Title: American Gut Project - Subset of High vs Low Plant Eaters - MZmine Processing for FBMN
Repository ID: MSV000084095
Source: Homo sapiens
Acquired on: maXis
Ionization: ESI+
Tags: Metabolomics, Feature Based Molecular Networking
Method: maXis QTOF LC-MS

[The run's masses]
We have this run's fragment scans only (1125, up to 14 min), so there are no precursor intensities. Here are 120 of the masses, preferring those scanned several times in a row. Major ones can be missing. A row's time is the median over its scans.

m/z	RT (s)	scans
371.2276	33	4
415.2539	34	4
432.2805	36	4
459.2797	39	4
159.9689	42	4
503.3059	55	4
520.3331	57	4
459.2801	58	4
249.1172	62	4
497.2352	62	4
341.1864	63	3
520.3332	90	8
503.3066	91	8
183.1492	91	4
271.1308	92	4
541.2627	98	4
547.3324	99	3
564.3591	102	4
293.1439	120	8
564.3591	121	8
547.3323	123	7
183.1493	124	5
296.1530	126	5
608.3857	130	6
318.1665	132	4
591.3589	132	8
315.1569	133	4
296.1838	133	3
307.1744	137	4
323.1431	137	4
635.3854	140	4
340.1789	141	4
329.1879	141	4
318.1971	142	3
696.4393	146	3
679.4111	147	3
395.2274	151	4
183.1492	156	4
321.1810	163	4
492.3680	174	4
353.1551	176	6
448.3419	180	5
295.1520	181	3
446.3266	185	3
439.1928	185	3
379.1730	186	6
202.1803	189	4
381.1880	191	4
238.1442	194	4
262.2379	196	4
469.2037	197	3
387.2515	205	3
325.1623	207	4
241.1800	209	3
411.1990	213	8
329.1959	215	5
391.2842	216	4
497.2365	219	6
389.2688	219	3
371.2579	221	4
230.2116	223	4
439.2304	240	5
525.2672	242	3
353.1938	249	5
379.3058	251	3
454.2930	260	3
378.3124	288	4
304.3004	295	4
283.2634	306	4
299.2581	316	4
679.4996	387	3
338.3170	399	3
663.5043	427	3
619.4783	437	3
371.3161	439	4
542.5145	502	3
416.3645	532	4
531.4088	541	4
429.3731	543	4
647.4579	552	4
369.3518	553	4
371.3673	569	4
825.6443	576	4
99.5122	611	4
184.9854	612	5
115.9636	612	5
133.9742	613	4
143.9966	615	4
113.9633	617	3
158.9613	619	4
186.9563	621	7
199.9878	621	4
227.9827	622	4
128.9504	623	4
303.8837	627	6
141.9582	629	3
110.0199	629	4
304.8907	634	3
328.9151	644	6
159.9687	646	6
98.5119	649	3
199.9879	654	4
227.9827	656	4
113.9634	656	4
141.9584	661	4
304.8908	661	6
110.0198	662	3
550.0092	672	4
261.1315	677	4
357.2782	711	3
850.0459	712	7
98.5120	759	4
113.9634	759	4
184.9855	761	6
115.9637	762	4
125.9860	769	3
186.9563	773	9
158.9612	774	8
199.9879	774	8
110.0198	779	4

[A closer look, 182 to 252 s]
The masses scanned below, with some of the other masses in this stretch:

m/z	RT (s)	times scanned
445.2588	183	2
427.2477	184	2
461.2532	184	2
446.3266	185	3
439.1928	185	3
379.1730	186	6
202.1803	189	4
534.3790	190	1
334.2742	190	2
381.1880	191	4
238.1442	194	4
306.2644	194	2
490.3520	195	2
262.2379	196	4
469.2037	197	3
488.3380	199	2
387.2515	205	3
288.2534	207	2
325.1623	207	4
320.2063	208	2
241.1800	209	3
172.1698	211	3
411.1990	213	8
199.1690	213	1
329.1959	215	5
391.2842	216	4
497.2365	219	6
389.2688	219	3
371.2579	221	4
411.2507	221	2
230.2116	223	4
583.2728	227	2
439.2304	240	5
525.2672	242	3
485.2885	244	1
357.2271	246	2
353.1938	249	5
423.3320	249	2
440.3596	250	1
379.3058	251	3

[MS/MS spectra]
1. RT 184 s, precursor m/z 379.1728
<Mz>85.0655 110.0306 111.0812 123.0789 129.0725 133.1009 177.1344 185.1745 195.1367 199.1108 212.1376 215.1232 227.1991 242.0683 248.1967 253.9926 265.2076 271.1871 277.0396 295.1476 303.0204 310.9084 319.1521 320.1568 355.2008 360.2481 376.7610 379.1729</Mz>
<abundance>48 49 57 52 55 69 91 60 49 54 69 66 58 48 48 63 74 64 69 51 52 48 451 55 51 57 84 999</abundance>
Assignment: Tentative composition C18H28NaO7+.

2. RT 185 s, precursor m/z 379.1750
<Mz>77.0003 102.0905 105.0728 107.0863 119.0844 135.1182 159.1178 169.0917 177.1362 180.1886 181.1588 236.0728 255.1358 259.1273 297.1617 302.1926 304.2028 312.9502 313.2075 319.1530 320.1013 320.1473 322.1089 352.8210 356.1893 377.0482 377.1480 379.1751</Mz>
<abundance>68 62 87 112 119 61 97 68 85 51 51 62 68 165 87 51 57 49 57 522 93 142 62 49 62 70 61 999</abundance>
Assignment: Ion formula C20H27O7+; adduct and structure open.

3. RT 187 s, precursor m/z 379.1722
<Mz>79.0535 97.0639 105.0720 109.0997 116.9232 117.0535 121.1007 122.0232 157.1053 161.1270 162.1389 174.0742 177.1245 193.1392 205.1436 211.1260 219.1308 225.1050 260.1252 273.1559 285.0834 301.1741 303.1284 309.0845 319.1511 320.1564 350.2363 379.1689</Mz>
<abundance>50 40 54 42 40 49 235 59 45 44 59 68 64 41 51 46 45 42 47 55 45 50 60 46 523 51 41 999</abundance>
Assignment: Tentative composition C18H28NaO7+.
Peaks: 379.1689 = C18H28NaO7+ precursor; 319.1511 = C16H24NaO5+ loss of C2H4O2; 205.1436 = C10H21O4+ loss of C8H7NaO3; 177.1245 = C10H18NaO+; 162.1389 = C12H18+•; 121.1007 = C9H13+; 117.0535 = C5H9O3+; 97.0639 = C6H9O+; 79.0535 = C6H7+

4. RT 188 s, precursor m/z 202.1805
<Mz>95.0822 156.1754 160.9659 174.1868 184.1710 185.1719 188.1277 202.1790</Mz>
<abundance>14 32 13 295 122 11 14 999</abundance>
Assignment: Ion formula C11H24NO2+; adduct and structure open. A better scan would help confirm this.

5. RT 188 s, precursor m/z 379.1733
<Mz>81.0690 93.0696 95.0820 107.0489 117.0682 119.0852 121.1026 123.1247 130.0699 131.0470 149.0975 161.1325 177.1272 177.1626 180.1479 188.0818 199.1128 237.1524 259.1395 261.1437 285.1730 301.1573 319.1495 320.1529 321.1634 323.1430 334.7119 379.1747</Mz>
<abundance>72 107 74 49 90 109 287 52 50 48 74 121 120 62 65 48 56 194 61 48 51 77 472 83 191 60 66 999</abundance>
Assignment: Low-mass fragments fit 161.1325 C12H17+, 119.0852 C9H11+, 93.0696 C7H9+, 81.0690 C6H9+.

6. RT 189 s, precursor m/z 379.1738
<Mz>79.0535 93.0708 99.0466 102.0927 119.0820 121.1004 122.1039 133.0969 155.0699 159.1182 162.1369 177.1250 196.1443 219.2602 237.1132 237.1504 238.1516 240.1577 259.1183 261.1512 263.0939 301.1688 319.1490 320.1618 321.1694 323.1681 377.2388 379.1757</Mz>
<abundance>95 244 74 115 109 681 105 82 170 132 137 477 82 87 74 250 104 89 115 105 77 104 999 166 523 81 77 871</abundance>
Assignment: Low-mass fragments fit 155.0699 C8H11O3+, 121.1004 C9H13+, 79.0535 C6H7+.

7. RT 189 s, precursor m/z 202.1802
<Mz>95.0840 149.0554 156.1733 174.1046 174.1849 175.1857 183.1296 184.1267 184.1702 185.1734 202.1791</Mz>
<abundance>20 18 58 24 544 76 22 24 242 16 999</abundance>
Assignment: Likely formula C11H23NO2 ([M+H]+, ion C11H24NO2+). A better scan would help confirm this.
Peaks: 202.1791 = C11H24NO2+ precursor; 174.1849 = C10H24NO+ loss of CO; 156.1733 = C10H22N+ loss of CH2O2

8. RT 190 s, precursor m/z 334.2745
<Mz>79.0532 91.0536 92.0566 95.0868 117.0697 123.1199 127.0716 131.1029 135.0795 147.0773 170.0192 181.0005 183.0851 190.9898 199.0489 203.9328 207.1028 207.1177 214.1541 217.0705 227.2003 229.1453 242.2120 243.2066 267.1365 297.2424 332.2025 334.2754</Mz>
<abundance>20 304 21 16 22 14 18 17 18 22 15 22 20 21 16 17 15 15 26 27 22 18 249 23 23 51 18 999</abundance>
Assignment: Candidate ion formulas, none certain: C21H36NO2+, score 0.83. Top candidate: [M+H]+ of C21H35NO2. If C21H36NO2+: fragments: 242.2120 C14H28NO2+, 227.2003 C14H27O2+, 135.0795 C9H11O+, 117.0697 C9H9+, 91.0536 C7H7+, 79.0532 C6H7+.

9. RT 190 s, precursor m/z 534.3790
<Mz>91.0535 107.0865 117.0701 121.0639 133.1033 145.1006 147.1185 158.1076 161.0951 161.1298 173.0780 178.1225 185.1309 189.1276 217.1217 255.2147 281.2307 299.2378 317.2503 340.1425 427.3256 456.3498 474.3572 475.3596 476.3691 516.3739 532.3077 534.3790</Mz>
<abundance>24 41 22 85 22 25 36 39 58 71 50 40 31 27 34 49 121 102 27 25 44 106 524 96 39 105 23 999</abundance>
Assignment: Tentative composition C31H52NO6+.
Structure candidates for C31H48O6 [M+NH4]+, most likely first: Fusidic acid, CC(=O)OC1CC2(C)C(CC(O)C3C4(C)CCC(O)C(C)C4CCC32C)C1=C(CCC=C(C)C)C(=O)O (26%); none of these (74%)
Peaks: 534.3790 = C31H52NO6+ precursor; 476.3691 = C29H50NO4+ loss of C2H2O2; 474.3572 = C29H48NO4+ loss of C2H4O2; 299.2378 = C21H31O+; 217.1217 = C14H17O2+; 189.1276 = C13H17O+; 185.1309 = C14H17+; 178.1225 = C11H16NO+; 161.0951 = C11H13O+; 145.1006 = C11H13+; 121.0639 = C8H9O+; 117.0701 = C9H9+; 91.0535 = C7H7+

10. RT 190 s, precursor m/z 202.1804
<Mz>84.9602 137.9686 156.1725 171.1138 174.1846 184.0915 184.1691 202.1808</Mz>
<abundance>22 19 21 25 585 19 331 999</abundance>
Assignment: Likely formula C11H23NO2 ([M+H]+, ion C11H24NO2+).
Structure candidates for C11H23NO2 [M+H]+, most likely first: CCCCCCCCN(C=O)CCO (in silico) (18%); none of these (82%)
Peaks: 202.1808 = C11H24NO2+ precursor; 184.1691 = C11H22NO+ loss of H2O; 174.1846 = C10H24NO+ loss of CO

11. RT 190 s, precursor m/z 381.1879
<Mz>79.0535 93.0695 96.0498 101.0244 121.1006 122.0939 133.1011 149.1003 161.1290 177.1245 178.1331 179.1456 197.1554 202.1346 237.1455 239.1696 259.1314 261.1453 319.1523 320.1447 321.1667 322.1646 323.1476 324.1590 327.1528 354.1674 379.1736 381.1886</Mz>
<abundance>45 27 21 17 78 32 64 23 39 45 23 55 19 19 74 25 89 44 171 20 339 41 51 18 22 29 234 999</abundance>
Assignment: Likely formula C18H30O7 ([M+Na]+, ion C18H30NaO7+).
Structure candidates for C18H30O7 [M+Na]+, most likely first: 2-[6-(2,4-diacetyloxybutyl)-3-methyloxan-2-yl]ethyl acetate, CC(=O)OCCC(CC1CCC(C)C(CCOC(C)=O)O1)OC(C)=O (15%); none of these (85%)
Peaks: 381.1886 = C18H30NaO7+ precursor; 321.1667 = C16H26NaO5+ loss of C2H4O2; 261.1453 = C14H22NaO3+ loss of C4H8O4; 259.1314 = C16H19O3+; 237.1455 = C12H22NaO3+ loss of C6H8O4; 177.1245 = C10H18NaO+; 133.1011 = C10H13+; 121.1006 = C9H13+; 93.0695 = C7H9+; 79.0535 = C6H7+

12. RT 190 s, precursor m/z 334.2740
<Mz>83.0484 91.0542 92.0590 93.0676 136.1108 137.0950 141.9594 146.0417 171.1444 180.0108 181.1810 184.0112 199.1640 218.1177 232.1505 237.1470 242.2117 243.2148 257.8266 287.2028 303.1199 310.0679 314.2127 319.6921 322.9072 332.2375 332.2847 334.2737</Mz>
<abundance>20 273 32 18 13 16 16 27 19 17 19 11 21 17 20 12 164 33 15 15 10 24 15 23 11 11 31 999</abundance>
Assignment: Ion formula C21H36NO2+; adduct and structure open.
Structure candidates, most likely first: benzyl-(2-decoxy-2-oxoethyl)-dimethylazanium, CCCCCCCCCCOC(=O)C[N+](C)(C)Cc1ccccc1 as [M]+ (20%); benzyl N-tridecylcarbamate, CCCCCCCCCCCCCNC(=O)OCc1ccccc1 as [M+H]+ (17%); benzyl-dimethyl-(3-nonoxy-3-oxopropyl)azanium, CCCCCCCCCOC(=O)CC[N+](C)(C)Cc1ccccc1 as [M]+ (3%); none of these (60%)
Peaks: 334.2737 = C21H36NO2+ precursor; 242.2117 = C14H28NO2+ loss of C7H8; 137.0950 = C9H13O+ loss of C12H23NO; 136.1108 = C9H14N+ loss of C12H22O2; 91.0542 = C7H7+; 83.0484 = C5H7O+

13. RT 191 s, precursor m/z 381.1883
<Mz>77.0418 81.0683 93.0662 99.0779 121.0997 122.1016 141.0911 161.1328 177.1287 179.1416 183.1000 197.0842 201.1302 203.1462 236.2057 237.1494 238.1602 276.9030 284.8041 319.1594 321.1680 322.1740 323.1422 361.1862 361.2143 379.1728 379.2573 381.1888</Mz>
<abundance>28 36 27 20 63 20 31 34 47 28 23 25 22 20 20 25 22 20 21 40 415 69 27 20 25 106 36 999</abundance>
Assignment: Tentative composition C18H30NaO7+.
Peaks: 381.1888 = C18H30NaO7+ precursor; 183.1000 = C10H15O3+ loss of C8H15NaO4; 179.1416 = C12H19O+; 161.1328 = C12H17+; 141.0911 = C8H13O2+

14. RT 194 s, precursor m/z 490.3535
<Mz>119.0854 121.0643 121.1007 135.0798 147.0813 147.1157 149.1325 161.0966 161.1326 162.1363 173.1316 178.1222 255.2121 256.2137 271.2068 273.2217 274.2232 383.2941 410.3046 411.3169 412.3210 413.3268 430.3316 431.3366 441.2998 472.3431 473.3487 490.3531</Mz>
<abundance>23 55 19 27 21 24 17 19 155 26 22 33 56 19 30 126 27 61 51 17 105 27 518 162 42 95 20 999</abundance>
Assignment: Ion formula C29H48NO5+; adduct and structure open. Likely class: Steroids and steroid derivatives.
Peaks: 490.3531 = C29H48NO5+ precursor; 472.3431 = C29H46NO4+ loss of H2O; 441.2998 = C28H41O4+; 430.3316 = C27H44NO3+ loss of C2H4O2; 412.3210 = C27H42NO2+ loss of C2H6O3; 410.3046 = C27H40NO2+; 383.2941 = C26H39O2+ loss of C3H9NO3; 273.2217 = C19H29O+; 178.1222 = C11H16NO+; 173.1316 = C13H17+; 161.1326 = C12H17+; 147.1157 = C11H15+; 135.0798 = C9H11O+; 121.0643 = C8H9O+; 119.0854 = C9H11+

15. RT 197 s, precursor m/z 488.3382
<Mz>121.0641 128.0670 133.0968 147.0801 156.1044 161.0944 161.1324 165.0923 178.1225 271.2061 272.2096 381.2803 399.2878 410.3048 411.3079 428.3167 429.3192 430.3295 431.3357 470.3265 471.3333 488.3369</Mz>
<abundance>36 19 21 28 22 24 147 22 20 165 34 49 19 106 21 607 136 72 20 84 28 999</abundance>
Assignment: Likely formula C29H45NO5 ([M+H]+, ion C29H46NO5+). Likely class: Steroids and steroid derivatives.
Peaks: 488.3369 = C29H46NO5+ precursor; 470.3265 = C29H44NO4+ loss of H2O; 430.3295 = C27H44NO3+ loss of C2H2O2; 428.3167 = C27H42NO3+ loss of C2H4O2; 410.3048 = C27H40NO2+ loss of C2H6O3; 271.2061 = C19H27O+; 161.1324 = C12H17+; 147.0801 = C10H11O+; 121.0641 = C8H9O+

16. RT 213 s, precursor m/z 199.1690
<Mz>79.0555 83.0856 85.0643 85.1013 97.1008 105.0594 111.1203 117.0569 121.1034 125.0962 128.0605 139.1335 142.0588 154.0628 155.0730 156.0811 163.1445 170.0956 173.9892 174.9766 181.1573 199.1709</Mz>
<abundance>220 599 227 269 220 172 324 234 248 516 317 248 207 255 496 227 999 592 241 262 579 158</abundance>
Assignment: Ion formula C12H23O2+; adduct and structure open. May be an in-source fragment.

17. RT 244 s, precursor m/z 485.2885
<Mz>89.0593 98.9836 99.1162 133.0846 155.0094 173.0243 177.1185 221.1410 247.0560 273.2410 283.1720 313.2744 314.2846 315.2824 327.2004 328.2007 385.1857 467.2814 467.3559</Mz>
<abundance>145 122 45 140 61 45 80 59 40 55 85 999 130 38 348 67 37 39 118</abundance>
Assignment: Probably LPG 16:0, C22H45O9P, as [M+H]+.
Peaks: 313.2744 = C19H37O3+ loss of C3H9O6P; 273.2410 = C16H33O3+; 155.0094 = C3H8O5P+; 133.0846 = C6H13O3+; 99.1162 = C7H15+; 98.9836 = H4O4P+; 89.0593 = C4H9O2+

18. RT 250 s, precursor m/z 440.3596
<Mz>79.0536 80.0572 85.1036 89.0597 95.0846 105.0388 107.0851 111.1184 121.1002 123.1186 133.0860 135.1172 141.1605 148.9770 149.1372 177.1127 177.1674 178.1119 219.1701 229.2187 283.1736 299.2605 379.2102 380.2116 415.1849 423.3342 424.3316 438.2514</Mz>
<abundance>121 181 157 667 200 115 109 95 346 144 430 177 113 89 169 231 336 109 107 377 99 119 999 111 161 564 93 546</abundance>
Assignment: Tentative composition C22H50NO7+. A better scan would help confirm this.

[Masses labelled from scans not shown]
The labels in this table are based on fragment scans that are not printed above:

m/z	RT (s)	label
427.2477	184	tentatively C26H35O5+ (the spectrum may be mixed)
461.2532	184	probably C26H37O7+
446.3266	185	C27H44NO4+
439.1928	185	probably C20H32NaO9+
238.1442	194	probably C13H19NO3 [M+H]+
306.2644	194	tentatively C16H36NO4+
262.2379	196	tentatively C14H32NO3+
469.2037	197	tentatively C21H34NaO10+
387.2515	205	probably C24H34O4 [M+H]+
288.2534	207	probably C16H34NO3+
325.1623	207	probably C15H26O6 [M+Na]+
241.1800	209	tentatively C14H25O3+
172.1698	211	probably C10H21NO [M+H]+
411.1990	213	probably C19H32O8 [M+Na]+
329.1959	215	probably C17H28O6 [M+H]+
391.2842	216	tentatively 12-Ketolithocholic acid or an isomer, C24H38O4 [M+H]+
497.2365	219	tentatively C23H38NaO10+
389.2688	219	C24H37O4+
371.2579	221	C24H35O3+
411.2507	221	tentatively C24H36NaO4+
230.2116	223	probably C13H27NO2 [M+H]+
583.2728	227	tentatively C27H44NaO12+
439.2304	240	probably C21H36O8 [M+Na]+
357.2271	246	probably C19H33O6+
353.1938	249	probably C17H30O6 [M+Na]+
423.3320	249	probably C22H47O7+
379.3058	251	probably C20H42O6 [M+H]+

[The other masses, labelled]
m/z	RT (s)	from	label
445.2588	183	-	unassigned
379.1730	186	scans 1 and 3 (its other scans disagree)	tentatively C18H28NaO7+
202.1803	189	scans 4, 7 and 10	probably C11H23NO2 [M+H]+
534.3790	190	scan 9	tentatively C31H52NO6+
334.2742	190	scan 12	C21H36NO2+
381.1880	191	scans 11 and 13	probably C18H30O7 [M+Na]+
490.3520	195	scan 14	C29H48NO5+
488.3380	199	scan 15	probably C29H45NO5 [M+H]+
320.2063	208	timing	probably [M+NH4]+ of the molecule that gives 325.1623 (C15H26O6)
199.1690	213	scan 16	probably C12H23O2+
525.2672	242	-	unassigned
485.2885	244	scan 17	likely LPG 16:0, C22H45O9P [M+H]+
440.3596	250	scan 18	tentatively C22H50NO7+

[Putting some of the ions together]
- At 207 s, 2 masses probably come from one molecule, C15H26O6: 325.1623 [M+Na]+ and 320.2063 [M+NH4]+.